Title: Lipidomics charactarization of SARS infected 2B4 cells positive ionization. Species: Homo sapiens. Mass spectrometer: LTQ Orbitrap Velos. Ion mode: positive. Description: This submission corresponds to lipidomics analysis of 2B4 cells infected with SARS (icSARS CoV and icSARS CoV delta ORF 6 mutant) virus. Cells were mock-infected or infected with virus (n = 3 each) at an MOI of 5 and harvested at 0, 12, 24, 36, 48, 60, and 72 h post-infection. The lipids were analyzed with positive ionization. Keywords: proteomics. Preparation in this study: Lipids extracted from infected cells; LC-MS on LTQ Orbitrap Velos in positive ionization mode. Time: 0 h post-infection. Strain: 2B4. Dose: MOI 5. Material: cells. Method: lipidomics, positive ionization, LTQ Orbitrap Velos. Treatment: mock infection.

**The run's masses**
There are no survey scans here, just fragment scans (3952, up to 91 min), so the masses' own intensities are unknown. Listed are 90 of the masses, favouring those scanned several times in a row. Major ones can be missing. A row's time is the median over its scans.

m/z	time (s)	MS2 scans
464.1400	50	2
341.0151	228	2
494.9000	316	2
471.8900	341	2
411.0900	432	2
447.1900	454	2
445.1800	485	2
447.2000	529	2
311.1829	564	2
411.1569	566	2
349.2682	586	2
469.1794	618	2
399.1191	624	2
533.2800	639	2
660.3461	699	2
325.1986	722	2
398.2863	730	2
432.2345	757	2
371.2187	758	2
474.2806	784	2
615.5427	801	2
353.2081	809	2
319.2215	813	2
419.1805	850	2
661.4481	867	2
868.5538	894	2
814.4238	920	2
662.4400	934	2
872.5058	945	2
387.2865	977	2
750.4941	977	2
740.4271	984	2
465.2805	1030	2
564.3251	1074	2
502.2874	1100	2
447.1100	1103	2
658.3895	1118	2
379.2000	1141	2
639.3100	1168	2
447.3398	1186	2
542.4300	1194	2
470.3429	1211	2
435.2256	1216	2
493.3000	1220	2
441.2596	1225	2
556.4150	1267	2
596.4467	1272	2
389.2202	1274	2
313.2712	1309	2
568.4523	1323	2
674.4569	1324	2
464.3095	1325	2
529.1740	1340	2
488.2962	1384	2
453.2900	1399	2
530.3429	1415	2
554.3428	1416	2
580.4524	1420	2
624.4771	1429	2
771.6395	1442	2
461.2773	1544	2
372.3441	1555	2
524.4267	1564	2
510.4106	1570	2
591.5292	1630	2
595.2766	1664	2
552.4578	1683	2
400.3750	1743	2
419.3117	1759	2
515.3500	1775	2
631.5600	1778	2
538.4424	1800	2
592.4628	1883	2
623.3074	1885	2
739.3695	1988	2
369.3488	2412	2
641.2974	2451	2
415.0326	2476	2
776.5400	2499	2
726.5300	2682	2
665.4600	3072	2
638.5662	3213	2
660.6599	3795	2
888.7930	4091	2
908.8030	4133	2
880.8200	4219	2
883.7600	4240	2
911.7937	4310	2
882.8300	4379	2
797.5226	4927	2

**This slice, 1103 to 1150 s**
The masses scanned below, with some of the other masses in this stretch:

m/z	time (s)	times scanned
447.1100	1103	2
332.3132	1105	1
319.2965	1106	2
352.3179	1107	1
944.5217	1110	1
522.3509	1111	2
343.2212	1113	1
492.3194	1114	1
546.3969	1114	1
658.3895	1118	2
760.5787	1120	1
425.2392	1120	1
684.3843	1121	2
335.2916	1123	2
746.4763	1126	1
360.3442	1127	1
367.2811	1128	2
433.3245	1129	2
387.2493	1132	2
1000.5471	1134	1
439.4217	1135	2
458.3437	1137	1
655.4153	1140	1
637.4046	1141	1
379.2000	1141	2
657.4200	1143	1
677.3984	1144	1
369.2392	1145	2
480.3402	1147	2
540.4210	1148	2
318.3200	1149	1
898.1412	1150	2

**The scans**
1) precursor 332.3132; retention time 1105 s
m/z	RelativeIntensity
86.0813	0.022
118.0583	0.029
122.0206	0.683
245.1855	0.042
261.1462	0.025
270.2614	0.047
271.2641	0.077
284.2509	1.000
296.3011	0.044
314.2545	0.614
Best ion formula, uncertain: C19H42NO3+. This scan alone may not settle the call.

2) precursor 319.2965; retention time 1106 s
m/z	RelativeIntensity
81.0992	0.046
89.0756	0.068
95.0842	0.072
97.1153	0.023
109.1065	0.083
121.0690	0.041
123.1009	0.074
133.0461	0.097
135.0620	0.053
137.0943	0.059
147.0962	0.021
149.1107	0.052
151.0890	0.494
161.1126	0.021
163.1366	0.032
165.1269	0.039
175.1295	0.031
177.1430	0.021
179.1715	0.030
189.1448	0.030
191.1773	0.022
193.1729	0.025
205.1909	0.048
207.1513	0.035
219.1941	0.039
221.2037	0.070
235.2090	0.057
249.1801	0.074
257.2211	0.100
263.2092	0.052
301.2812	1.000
Best ion formula, uncertain: C22H39O+.

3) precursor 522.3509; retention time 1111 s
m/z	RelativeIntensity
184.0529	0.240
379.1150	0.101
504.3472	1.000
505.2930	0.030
Composition C26H53NO7P+; not identified further. This scan alone may not settle the call.

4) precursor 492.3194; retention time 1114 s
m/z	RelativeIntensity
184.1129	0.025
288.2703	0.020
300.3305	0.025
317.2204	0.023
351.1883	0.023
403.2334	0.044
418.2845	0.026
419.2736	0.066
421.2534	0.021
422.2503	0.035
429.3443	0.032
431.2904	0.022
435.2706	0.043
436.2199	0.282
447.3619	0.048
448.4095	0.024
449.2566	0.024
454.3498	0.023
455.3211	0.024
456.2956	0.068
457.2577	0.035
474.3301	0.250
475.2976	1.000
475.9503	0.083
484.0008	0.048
Best ion formula, uncertain: C28H47NO4P+. This ion alone may not settle the call.

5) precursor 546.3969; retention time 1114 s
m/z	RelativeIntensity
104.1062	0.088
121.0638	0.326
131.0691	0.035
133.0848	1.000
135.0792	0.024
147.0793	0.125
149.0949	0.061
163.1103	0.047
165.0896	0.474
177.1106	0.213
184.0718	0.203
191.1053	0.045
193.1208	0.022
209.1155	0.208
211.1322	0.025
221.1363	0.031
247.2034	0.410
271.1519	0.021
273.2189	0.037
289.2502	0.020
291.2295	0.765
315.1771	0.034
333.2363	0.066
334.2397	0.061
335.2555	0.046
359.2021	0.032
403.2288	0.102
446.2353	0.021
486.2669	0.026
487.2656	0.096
[M+NH4]+ of C29H52O8; a weak lead is CCCCCCCCCc1ccc(OCCOCCOCCOCCOCCOCCOCCO)cc1 or something close to it.
Annotated peaks:
m/z 121.0638 C8H9O+
m/z 147.0793 C10H11O+
m/z 149.0949 C10H13O+
m/z 163.1103 C11H15O+
m/z 165.0896 C10H13O2+
m/z 191.1053 C12H15O2+
m/z 209.1155 C12H17O3+
m/z 247.2034 C17H27O+
m/z 291.2295 C19H31O2+
m/z 403.2288 C20H35O8+
Chance of each structure for C29H52O8 [M+NH4]+:
0.11 CCCCCCCCCc1ccc(OCCOCCOCCOCCOCCOCCOCCO)cc1
0.11 CCCCCCC(C)(C)c1ccc(OCCOCCOCCOCCOCCOCCOCCO)cc1
0.78 other

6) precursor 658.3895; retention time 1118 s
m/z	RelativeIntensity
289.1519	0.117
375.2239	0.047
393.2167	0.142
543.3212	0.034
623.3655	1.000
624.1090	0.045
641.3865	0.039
Composition C37H56NO9+; not identified further. This scan alone may not settle the call. Some main peaks are unassigned, so the spectrum may be mixed.

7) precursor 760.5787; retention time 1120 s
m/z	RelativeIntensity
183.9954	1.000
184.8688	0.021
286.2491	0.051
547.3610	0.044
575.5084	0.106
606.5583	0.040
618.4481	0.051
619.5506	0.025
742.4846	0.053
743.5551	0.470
Best ion formula, uncertain: C42H83NO8P+. This scan alone may not settle the call.

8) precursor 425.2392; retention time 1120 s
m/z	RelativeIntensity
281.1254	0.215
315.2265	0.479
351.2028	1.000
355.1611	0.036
Formula candidates: C25H33N2O4+, score 0.39.

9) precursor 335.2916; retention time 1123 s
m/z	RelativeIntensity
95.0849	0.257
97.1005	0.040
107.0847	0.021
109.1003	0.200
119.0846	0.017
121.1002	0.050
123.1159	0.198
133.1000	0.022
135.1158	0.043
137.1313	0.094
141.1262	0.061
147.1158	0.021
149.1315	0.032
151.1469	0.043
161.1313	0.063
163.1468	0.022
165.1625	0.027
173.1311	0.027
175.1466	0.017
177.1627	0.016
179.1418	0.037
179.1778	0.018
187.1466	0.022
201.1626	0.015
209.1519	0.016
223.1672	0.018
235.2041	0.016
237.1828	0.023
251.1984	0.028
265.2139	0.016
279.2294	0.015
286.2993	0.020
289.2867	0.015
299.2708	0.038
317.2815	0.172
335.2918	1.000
Ion C22H39O2+, likely [M+H]+ of C22H38O2; structure open. Likely class: Fatty Acyls.
Annotated peaks:
m/z 95.0849 C7H11+
m/z 97.1005 C7H13+
m/z 107.0847 C8H11+
m/z 109.1003 C8H13+
m/z 119.0846 C9H11+
m/z 121.1002 C9H13+
m/z 123.1159 C9H15+
m/z 133.1000 C10H13+
m/z 135.1158 C10H15+
m/z 137.1313 C10H17+
m/z 141.1262 C9H17O+
m/z 147.1158 C11H15+
m/z 149.1315 C11H17+
m/z 151.1469 C11H19+
m/z 161.1313 C12H17+
m/z 163.1468 C12H19+
m/z 165.1625 C12H21+
m/z 173.1311 C13H17+
m/z 175.1466 C13H19+
m/z 177.1627 C13H21+
m/z 179.1418 C12H19O+
m/z 179.1778 C13H23+
m/z 209.1519 C13H21O2+
m/z 223.1672 C14H23O2+
m/z 235.2041 C16H27O+
m/z 237.1828 C15H25O2+ (C7H14 lost)
m/z 251.1984 C16H27O2+ (C6H12 lost)
m/z 265.2139 C17H29O2+ (C5H10 lost)
m/z 279.2294 C18H31O2+ (C4H8 lost)
m/z 289.2867 C21H37+ (CH2O2 lost)
m/z 299.2708 C22H35+ (2 H2O lost)
m/z 317.2815 C22H37O+ (H2O lost)
m/z 335.2918 C22H39O2+ precursor

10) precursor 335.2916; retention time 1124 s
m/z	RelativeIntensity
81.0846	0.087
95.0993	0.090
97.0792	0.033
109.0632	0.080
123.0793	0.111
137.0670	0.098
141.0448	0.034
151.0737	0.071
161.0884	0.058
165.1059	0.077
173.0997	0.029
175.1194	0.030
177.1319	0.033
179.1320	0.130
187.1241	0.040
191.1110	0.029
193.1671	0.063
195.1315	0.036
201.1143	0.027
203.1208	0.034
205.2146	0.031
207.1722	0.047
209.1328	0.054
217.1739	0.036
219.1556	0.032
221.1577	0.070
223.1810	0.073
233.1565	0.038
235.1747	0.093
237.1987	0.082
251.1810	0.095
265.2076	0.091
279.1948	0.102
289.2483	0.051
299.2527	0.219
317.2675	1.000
Composition C22H39O2+; not identified further. This scan alone may not settle the call. Some main peaks are unassigned, so the spectrum may be mixed.

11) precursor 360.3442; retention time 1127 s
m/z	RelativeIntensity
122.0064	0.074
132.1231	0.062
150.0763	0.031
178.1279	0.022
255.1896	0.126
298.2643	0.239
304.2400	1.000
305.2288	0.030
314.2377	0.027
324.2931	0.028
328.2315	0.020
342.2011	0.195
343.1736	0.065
Best ion formula, uncertain: C21H46NO3+.

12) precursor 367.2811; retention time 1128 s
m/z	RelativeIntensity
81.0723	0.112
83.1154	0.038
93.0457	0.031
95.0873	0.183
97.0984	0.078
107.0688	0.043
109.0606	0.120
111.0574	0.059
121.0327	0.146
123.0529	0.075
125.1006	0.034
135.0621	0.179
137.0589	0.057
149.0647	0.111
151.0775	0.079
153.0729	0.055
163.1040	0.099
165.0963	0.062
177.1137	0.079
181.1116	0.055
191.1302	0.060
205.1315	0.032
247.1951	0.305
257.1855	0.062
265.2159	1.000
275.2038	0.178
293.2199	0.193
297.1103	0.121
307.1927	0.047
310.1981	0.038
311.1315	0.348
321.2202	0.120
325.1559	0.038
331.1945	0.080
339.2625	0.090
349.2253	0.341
Best ion formula, uncertain: C22H39O4+.

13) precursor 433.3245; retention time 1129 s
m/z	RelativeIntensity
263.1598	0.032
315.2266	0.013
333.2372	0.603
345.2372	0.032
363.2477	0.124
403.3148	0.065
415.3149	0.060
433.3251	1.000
Formula candidates: C22H45N2O6+, score 0.47; C25H46NaO4+, score 0.21. Mass differences fit CH2O to 403.3148.

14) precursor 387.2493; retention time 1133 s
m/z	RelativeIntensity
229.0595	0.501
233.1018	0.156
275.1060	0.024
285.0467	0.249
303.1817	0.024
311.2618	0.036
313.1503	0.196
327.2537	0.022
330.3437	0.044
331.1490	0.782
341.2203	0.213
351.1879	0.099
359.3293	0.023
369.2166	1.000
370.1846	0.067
Best ion formula, uncertain: C24H35O4+. This scan alone may not settle the call. Some main peaks are unassigned, so the spectrum may be mixed.

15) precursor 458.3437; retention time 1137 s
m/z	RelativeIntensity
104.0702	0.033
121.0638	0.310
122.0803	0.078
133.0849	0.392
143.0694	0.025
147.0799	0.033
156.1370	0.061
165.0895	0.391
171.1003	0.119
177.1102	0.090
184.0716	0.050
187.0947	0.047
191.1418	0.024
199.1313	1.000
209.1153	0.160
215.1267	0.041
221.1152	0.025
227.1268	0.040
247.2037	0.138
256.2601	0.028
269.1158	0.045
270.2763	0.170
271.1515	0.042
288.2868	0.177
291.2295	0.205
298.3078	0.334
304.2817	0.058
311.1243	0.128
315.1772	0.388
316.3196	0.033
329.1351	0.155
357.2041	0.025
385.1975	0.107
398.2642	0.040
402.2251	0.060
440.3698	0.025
Best ion formula, uncertain: C25H48NO6+.
Annotated peaks:
m/z 121.0638 C8H9O+
m/z 156.1370 C9H18NO+
m/z 165.0895 C10H13O2+
m/z 171.1003 C9H15O3+
m/z 187.0947 C9H15O4+
m/z 199.1313 C11H19O3+
m/z 209.1153 C12H17O3+
m/z 215.1267 C11H19O4+
m/z 247.2037 C17H27O+
m/z 270.2763 C17H36NO+
m/z 271.1515 C14H23O5+
m/z 288.2868 C17H38NO2+
m/z 298.3078 C19H40NO+
m/z 304.2817 C17H38NO3+
m/z 315.1772 C16H27O6+

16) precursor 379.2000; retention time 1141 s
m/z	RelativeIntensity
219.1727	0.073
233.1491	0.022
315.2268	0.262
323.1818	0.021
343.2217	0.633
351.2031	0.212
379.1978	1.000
Best ion formula, uncertain: C20H33ClNaO3+.
Annotated peaks:
m/z 219.1727 C15H23O+
m/z 315.2268 C19H32NaO2+ (CHClO lost)
m/z 343.2217 C20H32NaO3+ (HCl lost)
m/z 351.2031 C19H33ClNaO2+ (CO lost)
m/z 379.1978 C20H33ClNaO3+ precursor

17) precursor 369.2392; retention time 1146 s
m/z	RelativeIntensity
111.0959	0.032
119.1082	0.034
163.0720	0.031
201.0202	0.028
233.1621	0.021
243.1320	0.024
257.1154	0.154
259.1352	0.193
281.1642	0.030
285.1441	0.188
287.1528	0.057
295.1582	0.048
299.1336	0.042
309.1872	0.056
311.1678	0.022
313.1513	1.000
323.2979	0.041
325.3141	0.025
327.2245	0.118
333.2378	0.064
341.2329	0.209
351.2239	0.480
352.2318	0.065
Composition C24H33O3+; not identified further. This scan alone may not settle the call. Some main peaks are unassigned, so the spectrum may be mixed.

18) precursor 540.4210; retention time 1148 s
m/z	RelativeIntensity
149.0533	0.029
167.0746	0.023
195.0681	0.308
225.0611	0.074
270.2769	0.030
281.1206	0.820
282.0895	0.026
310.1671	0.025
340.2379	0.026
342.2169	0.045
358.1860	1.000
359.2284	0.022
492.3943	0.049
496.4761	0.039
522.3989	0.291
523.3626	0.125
Best ion formula, uncertain: C31H58NO6+. This scan alone may not settle the call.

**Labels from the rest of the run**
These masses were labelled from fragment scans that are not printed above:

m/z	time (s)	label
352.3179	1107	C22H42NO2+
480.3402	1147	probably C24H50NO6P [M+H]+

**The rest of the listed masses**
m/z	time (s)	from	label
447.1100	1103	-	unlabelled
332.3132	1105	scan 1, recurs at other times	tentatively C19H42NO3+ (perhaps background, or a peak's tail)
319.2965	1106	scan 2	tentatively C22H39O+
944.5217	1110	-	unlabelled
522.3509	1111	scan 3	probably C26H53NO7P+
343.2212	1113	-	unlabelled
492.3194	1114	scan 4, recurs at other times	tentatively C28H47NO4P+ (perhaps background, or a peak's tail)
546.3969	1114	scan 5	tentatively CCCCCCCCCc1ccc(OCCOCCOCCOCCOCCOCCOCCO)cc1 or an isomer, C29H52O8 [M+NH4]+, usually a lab contaminant
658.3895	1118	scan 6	probably C37H56NO9+ (the spectrum may be mixed)
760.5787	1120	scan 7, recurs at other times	tentatively C42H83NO8P+ (perhaps background, or a peak's tail)
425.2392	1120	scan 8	unlabelled
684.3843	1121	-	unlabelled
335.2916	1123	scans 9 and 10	probably C22H38O2 [M+H]+
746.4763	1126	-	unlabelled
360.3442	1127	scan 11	tentatively C21H46NO3+
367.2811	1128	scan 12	tentatively C22H39O4+
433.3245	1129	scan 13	unlabelled
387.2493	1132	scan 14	tentatively C24H35O4+ (the spectrum may be mixed)
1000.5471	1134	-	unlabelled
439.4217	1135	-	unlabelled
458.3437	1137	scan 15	tentatively C25H48NO6+
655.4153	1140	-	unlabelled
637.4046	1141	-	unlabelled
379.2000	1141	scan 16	tentatively C20H33ClNaO3+
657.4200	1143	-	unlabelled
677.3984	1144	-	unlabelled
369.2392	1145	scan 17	probably C24H33O3+ (the spectrum may be mixed)
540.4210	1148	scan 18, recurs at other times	tentatively C31H58NO6+ (perhaps background, or a peak's tail)
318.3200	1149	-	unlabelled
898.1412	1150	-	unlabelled